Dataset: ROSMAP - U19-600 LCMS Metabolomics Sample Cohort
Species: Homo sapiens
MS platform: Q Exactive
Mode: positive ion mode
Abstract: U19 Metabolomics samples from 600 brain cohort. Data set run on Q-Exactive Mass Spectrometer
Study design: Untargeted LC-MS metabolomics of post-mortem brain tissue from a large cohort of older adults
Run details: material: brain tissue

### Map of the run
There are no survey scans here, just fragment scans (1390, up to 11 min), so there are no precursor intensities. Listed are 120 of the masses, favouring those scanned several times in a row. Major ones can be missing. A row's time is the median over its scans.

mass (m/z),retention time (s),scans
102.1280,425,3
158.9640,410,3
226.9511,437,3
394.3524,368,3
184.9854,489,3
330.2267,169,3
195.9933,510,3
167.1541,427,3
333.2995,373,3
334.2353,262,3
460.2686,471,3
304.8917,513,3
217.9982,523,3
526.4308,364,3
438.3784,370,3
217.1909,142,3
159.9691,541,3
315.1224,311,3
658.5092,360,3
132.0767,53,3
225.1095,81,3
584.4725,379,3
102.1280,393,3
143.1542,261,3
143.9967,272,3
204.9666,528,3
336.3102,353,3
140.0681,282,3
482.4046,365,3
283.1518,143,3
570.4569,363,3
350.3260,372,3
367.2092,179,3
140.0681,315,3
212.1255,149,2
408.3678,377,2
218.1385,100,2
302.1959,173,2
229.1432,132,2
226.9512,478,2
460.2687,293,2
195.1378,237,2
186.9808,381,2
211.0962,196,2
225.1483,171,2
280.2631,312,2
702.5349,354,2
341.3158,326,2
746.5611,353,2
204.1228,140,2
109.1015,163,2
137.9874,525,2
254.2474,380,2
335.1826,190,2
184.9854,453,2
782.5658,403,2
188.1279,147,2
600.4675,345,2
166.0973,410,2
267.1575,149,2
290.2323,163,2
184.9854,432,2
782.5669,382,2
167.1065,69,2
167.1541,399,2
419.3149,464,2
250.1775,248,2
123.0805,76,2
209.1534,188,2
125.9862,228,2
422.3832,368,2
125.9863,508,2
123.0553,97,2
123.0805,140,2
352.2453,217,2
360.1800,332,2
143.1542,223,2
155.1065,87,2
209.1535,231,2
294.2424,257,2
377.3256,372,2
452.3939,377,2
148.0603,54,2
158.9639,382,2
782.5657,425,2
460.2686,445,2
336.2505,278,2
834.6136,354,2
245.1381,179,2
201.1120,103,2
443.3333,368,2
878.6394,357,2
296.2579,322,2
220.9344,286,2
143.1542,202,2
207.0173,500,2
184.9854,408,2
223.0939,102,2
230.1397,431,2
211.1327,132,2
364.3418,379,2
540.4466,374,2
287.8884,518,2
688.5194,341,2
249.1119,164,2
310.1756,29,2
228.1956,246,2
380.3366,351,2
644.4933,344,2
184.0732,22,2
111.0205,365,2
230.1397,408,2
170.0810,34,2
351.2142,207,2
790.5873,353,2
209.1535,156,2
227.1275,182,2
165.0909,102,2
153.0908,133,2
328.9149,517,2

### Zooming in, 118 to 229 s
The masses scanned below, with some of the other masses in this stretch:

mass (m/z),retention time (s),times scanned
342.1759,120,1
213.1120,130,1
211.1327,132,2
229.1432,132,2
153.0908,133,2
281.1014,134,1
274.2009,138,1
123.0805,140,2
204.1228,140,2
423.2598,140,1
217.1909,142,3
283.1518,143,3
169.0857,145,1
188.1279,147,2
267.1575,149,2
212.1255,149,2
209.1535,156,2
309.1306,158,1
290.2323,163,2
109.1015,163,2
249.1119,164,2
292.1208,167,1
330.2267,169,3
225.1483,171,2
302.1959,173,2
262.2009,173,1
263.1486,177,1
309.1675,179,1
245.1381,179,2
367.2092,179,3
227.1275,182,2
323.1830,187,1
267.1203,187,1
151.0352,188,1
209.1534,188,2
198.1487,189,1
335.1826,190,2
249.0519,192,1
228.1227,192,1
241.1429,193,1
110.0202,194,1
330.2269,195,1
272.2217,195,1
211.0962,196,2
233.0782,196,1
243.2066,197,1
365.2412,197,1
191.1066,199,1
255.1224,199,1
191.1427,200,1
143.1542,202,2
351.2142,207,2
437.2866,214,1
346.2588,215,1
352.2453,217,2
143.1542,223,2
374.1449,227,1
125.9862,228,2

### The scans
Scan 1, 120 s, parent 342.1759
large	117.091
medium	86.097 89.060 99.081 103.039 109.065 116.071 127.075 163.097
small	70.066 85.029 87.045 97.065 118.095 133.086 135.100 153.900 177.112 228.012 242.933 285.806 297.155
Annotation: C13H28NO9+; most likely C13H24O9 as [M+NH4]+. No structure assigned.
Peaks: 85.029 C4H5O2+; 87.045 C4H7O2+; 89.060 C4H9O2+; 97.065 C6H9O+; 99.081 C6H11O+; 103.039 C4H7O3+; 109.065 C7H9O+; 117.091 C6H13O2+; 127.075 C7H11O2+; 133.086 C6H13O3+; 163.097 C7H15O4+ (loss of C6H13NO5); 177.112 C8H17O4+ (loss of C5H11NO5); 297.155 C12H25O8+ (loss of CH3NO)

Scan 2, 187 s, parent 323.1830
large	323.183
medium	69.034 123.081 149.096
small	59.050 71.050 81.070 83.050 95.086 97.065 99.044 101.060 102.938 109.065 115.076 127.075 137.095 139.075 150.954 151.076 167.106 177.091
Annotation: Small ions: 127.075 C7H11O2+, 123.081 C8H11O+, 115.076 C6H11O2+, 109.065 C7H9O+, 101.060 C5H9O2+, 99.044 C5H7O2+, 97.065 C6H9O+, 95.086 C7H11+, 81.070 C6H9+. Formula: undetermined. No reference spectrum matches.

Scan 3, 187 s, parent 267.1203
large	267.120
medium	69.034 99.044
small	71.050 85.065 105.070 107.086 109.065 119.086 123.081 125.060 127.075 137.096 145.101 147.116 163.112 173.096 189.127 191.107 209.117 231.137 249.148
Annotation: Best ion formula, uncertain: C12H20NaO5+.
Peaks: 69.034 C4H5O+ (loss of C8H15NaO4); 71.050 C4H7O+ (loss of C8H13NaO4); 85.065 C5H9O+ (loss of C7H11NaO4); 99.044 C5H7O2+ (loss of C7H13NaO3); 105.070 C8H9+; 107.086 C8H11+ (loss of C4H9NaO5); 109.065 C7H9O+ (loss of C5H11NaO4); 119.086 C9H11+; 123.081 C8H11O+ (loss of C4H9NaO4); 125.060 C7H9O2+ (loss of C5H11NaO3); 127.075 C7H11O2+ (loss of C5H9NaO3); 137.096 C9H13O+ (loss of C3H7NaO4); 145.101 C11H13+; 147.116 C11H15+; 163.112 C11H15O+; 173.096 C12H13O+; 191.107 C12H15O2+; 209.117 C12H17O3+; 267.120 C12H20NaO5+ (precursor)

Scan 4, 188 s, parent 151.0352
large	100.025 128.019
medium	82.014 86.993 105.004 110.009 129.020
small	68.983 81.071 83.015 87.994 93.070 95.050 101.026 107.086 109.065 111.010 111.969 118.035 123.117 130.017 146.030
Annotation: Probably not a sample metabolite as such: magnesium adduct ion, MgC5H7N2O2+.

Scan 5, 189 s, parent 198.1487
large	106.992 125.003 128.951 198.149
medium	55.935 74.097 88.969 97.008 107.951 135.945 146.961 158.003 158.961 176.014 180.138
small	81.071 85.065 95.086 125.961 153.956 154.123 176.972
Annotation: Best ion formula, uncertain: C11H20NO2+. A better scan would help confirm this. Much of the strong signal is not assigned to this ion.

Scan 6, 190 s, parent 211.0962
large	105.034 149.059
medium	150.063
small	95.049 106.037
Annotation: [M+H]+ of C11H14O4, probably 2-(2-Hydroxyethoxy)ethyl benzoate, O=C(OCCOCCO)c1ccccc1. Class: Benzene and substituted derivatives.
Candidates for C11H14O4 [M+H]+, with the chance of each: 2-(2-Hydroxyethoxy)ethyl benzoate, O=C(OCCOCCO)c1ccccc1 76%; none of these 24%
Peaks: 105.034 C7H5O+ benzoyl; 149.059 C9H9O2+ (loss of C2H6O2)

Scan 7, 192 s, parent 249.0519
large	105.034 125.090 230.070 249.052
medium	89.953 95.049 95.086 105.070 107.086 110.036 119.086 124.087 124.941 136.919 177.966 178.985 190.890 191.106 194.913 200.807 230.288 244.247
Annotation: Elutes with scan 6, and the two masses fit one molecule, C11H14O4, as [M+H]+ there and [M+K]+ here. From this scan alone: Composition C14H10NaO3+; not identified further. A better scan would help confirm this. Much of the strong signal is not assigned to this ion.

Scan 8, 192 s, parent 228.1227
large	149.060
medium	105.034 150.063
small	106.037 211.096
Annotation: Elutes with scan 6, and the two masses fit one molecule, C11H14O4, as [M+H]+ there and [M+NH4]+ here. [M+NH4]+ of C11H14O4, probably 2-(2-Hydroxyethoxy)ethyl benzoate, O=C(OCCOCCO)c1ccccc1.
Candidates for C11H14O4 [M+NH4]+, with the chance of each: 2-(2-Hydroxyethoxy)ethyl benzoate, O=C(OCCOCCO)c1ccccc1 82%; none of these 18%
Peaks: 105.034 C7H5O+ benzoyl; 149.060 C9H9O2+

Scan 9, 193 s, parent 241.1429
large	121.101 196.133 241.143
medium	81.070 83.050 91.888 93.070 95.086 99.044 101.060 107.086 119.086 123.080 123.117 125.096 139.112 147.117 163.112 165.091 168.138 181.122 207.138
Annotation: Best ion formula, uncertain: C13H21O4+.
Candidates for C13H20O4 [M+H]+, with the chance of each: bis(prop-2-enyl) heptanedioate, C=CCOC(=O)CCCCCC(=O)OCC=C 4%; C#CCOC(=O)CCCCCCCCC(=O)O (in silico) 3%; 9-acetyloxynona-2,7-dienyl acetate, CC(=O)OCC=CCCCC=CCOC(C)=O 3%; none of these 90%
Peaks: 81.070 C6H9+ (loss of C7H12O4); 83.050 C5H7O+ (loss of C8H14O3); 93.070 C7H9+ (loss of C6H12O4); 95.086 C7H11+ (loss of C6H10O4); 99.044 C5H7O2+ (loss of C8H14O2); 101.060 C5H9O2+ (loss of C8H12O2); 107.086 C8H11+ (loss of C5H10O4); 119.086 C9H11+ (loss of C4H10O4); 121.101 C9H13+ (loss of C4H8O4); 123.080 C8H11O+ (loss of C5H10O3); 123.117 C9H15+ (loss of C4H6O4); 125.096 C8H13O+ (loss of C5H8O3); 139.112 C9H15O+ (loss of C4H6O3); 147.117 C11H15+ (loss of C2H6O4); 163.112 C11H15O+ (loss of C2H6O3); 165.091 C10H13O2+ (loss of C3H8O2); 181.122 C11H17O2+ (loss of C2H4O2); 241.143 C13H21O4+ (precursor)

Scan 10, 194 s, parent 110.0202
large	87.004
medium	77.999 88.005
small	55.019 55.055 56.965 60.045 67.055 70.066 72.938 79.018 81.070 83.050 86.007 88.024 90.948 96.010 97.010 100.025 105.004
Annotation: Likely inorganic or metal-containing ion. A better scan would help confirm this.

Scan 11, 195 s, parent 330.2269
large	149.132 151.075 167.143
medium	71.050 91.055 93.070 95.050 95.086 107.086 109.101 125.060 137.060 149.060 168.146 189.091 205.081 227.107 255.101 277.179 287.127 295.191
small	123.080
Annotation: C17H32NO5+; most likely C17H28O5 as [M+NH4]+. No structure assigned.
Peaks: 71.050 C4H7O+; 91.055 C7H7+; 93.070 C7H9+; 95.050 C6H7O+; 95.086 C7H11+; 107.086 C8H11+; 109.101 C8H13+; 123.080 C8H11O+; 125.060 C7H9O2+; 137.060 C8H9O2+; 149.060 C9H9O2+; 149.132 C11H17+ (loss of C6H15NO5); 151.075 C9H11O2+; 167.143 C11H19O+ (loss of C6H13NO4); 277.179 C17H25O3+ (loss of 2 H2O + NH3); 295.191 C17H27O4+ (loss of H2O + NH3)

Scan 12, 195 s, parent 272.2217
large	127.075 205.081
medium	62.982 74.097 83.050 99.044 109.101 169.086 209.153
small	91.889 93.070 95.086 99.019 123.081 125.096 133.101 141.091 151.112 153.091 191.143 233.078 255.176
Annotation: Best ion formula, uncertain: C15H30NO3+.
Peaks: 83.050 C5H7O+ (loss of C10H23NO2); 93.070 C7H9+; 95.086 C7H11+ (loss of C8H19NO3); 99.044 C5H7O2+ (loss of C10H23NO); 109.101 C8H13+ (loss of C7H17NO3); 123.081 C8H11O+; 125.096 C8H13O+ (loss of C7H17NO2); 127.075 C7H11O2+ (loss of C8H19NO); 133.101 C10H13+; 141.091 C8H13O2+ (loss of C7H17NO); 191.143 C13H19O+; 209.153 C13H21O2+

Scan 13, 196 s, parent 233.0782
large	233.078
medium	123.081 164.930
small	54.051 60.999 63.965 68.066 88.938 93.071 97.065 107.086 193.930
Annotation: Elutes with scan 6, and the two masses fit one molecule, C11H14O4, as [M+H]+ there and [M+Na]+ here. So this ion is probably C11H14NaO4+.

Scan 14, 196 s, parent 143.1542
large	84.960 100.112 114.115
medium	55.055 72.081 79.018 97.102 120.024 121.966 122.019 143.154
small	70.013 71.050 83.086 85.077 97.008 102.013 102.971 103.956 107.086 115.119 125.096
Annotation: C8H19N2+; most likely C8H18N2 as [M+H]+. No structure assigned.
Peaks: 55.055 C4H7+ (loss of C4H12N2); 72.081 C4H10N+ (loss of C4H9N); 83.086 C6H11+ (loss of C2H8N2); 85.077 C4H9N2+ (loss of C4H10); 97.102 C7H13+ (loss of CH6N2); 100.112 C6H14N+ (loss of C2H5N); 143.154 C8H19N2+ (precursor)

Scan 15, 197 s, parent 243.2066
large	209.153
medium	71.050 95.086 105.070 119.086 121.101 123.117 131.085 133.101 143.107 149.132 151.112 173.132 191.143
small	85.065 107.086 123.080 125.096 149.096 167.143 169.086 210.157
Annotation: Best ion formula, uncertain: C13H27N2O2+. The call may need more than this one scan.
Peaks: 71.050 C4H7O+ (loss of C9H20N2O); 85.065 C5H9O+ (loss of C8H18N2O); 95.086 C7H11+ (loss of C6H16N2O2); 105.070 C8H9+; 107.086 C8H11+; 119.086 C9H11+; 121.101 C9H13+; 123.080 C8H11O+; 123.117 C9H15+ (loss of C4H12N2O2); 125.096 C8H13O+ (loss of C5H14N2O); 131.085 C10H11+; 133.101 C10H13+; 143.107 C8H15O2+ (loss of C5H12N2); 149.132 C11H17+; 151.112 C10H15O+; 167.143 C11H19O+ (loss of C2H8N2O)

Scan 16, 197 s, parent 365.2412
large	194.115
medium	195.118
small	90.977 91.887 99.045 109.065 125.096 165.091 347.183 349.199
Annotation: Best ion formula, uncertain: C18H34N2NaO4+.
Peaks: 194.115 C9H17NNaO2+ (loss of C9H17NO2)

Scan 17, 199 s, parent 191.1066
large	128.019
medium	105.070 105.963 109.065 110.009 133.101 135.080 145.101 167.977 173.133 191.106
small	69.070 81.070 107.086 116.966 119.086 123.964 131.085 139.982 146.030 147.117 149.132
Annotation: Composition C12H15O2+; not identified further. A better scan would help confirm this. Much of the strong signal is not assigned to this ion.

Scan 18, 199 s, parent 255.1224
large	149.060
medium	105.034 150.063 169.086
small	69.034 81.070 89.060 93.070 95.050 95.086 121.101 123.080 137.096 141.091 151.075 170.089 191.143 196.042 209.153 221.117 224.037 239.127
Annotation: Tentatively 2-[2-(2-hydroxyethoxy)ethoxy]ethyl benzoate, O=C(OCCOCCOCCO)c1ccccc1 (C13H18O5, [M+H]+).
Candidates for C13H18O5 [M+H]+, with the chance of each: 2-[2-(2-hydroxyethoxy)ethoxy]ethyl benzoate, O=C(OCCOCCOCCO)c1ccccc1 61%; none of these 39%
Peaks: 105.034 C7H5O+ (loss of C6H14O4); 123.080 C8H11O+ (loss of C5H8O4); 141.091 C8H13O2+ (loss of C5H6O3); 149.060 C9H9O2+ (loss of C4H10O3); 169.086 C9H13O3+ (loss of C4H6O2)

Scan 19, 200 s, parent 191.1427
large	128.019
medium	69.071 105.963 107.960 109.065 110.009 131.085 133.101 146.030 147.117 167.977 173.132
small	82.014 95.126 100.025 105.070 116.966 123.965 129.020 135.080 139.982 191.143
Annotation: Composition C13H19O+; not identified further. A better scan would help confirm this. Much of the strong signal is not assigned to this ion.

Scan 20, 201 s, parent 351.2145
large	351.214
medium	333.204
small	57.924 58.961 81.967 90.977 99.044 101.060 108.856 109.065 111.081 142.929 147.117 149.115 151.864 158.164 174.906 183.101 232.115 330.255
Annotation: Best ion formula, uncertain: C18H32NaO5+. This ion alone may not settle the call.

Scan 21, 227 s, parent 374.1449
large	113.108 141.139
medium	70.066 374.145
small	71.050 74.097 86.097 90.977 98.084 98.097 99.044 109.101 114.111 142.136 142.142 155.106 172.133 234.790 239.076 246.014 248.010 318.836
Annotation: Neutral formula C20H24ClN3S ([M+H]+); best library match prochlorperazine, SMILES CN1CCN(CCCN2c3ccccc3Sc3ccc(Cl)cc32)CC1.
Peaks: 70.066 C4H8N+; 86.097 C5H12N+; 98.097 C6H12N+; 113.108 C6H13N2+; 141.139 C8H17N2+; 246.014 C13H9ClNS+ (loss of C7H16N2); 374.145 C20H25ClN3S+ (precursor)

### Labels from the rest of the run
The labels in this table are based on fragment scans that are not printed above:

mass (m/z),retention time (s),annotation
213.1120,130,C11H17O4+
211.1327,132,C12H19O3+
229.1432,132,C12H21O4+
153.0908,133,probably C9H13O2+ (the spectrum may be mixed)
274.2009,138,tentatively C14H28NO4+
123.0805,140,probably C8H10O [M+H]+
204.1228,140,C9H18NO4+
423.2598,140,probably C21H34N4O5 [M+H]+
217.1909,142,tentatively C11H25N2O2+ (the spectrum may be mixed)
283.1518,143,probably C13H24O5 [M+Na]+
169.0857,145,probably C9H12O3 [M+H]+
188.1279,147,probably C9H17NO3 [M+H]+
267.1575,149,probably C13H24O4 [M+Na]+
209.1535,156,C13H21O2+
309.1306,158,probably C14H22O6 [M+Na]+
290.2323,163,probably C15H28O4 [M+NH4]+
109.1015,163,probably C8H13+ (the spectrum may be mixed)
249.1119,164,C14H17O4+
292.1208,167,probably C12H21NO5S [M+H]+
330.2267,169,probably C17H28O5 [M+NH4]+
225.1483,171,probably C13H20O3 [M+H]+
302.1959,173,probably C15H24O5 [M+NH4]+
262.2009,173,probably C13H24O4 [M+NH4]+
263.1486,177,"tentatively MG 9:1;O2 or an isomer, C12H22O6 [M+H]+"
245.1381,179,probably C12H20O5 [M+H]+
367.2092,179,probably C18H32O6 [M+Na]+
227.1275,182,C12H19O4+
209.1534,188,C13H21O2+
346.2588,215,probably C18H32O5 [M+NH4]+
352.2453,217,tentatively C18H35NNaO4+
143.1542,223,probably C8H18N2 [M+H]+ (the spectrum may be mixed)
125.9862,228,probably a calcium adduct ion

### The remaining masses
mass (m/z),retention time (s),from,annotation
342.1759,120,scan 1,probably C13H24O9 [M+NH4]+
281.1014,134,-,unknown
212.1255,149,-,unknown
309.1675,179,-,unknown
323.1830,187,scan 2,unknown
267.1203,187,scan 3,tentatively C12H20NaO5+
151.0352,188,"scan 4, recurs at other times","probably a magnesium adduct ion (perhaps background, or a peak's tail)"
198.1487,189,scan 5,tentatively C11H20NO2+ (the spectrum may be mixed)
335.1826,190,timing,probably [M+Na]+ of the molecule that gives 330.2269 (C17H28O5)
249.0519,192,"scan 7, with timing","probably C14H10NaO3+ (the spectrum may be mixed), though it may just be [M+K]+ of the molecule that gives 211.0962 (likely 2-(2-Hydroxyethoxy)ethyl benzoate), usually a lab contaminant"
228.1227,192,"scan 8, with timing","probably [M+NH4]+ of the molecule that gives 211.0962 (likely 2-(2-Hydroxyethoxy)ethyl benzoate), usually a lab contaminant"
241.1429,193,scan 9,tentatively C13H21O4+
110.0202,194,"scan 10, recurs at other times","probably an inorganic or metal-containing ion (perhaps background, or a peak's tail)"
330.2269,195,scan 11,probably C17H28O5 [M+NH4]+
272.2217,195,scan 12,tentatively C15H30NO3+
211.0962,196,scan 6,"likely 2-(2-Hydroxyethoxy)ethyl benzoate, C11H14O4 [M+H]+, usually a lab contaminant"
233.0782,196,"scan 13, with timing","probably [M+Na]+ of the molecule that gives 211.0962 (likely 2-(2-Hydroxyethoxy)ethyl benzoate), usually a lab contaminant"
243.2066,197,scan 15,tentatively C13H27N2O2+
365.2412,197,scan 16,tentatively C18H34N2NaO4+
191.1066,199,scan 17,probably C12H15O2+ (the spectrum may be mixed)
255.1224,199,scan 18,"tentatively 2-[2-(2-hydroxyethoxy)ethoxy]ethyl benzoate, C13H18O5 [M+H]+, usually a lab contaminant"
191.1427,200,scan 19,probably C13H19O+ (the spectrum may be mixed)
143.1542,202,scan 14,probably C8H18N2 [M+H]+
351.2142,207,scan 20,tentatively C18H32NaO5+
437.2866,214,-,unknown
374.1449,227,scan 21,"putatively prochlorperazine, C20H24ClN3S [M+H]+"

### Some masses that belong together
- At 195 s, 2 masses probably come from one molecule, C17H28O5: 330.2269 [M+NH4]+ and 335.1826 [M+Na]+.
- At 196 s, 3 masses probably come from one molecule, likely 2-(2-Hydroxyethoxy)ethyl benzoate (C11H14O4), usually a lab contaminant: 211.0962 [M+H]+, 233.0782 [M+Na]+ and 228.1227 [M+NH4]+.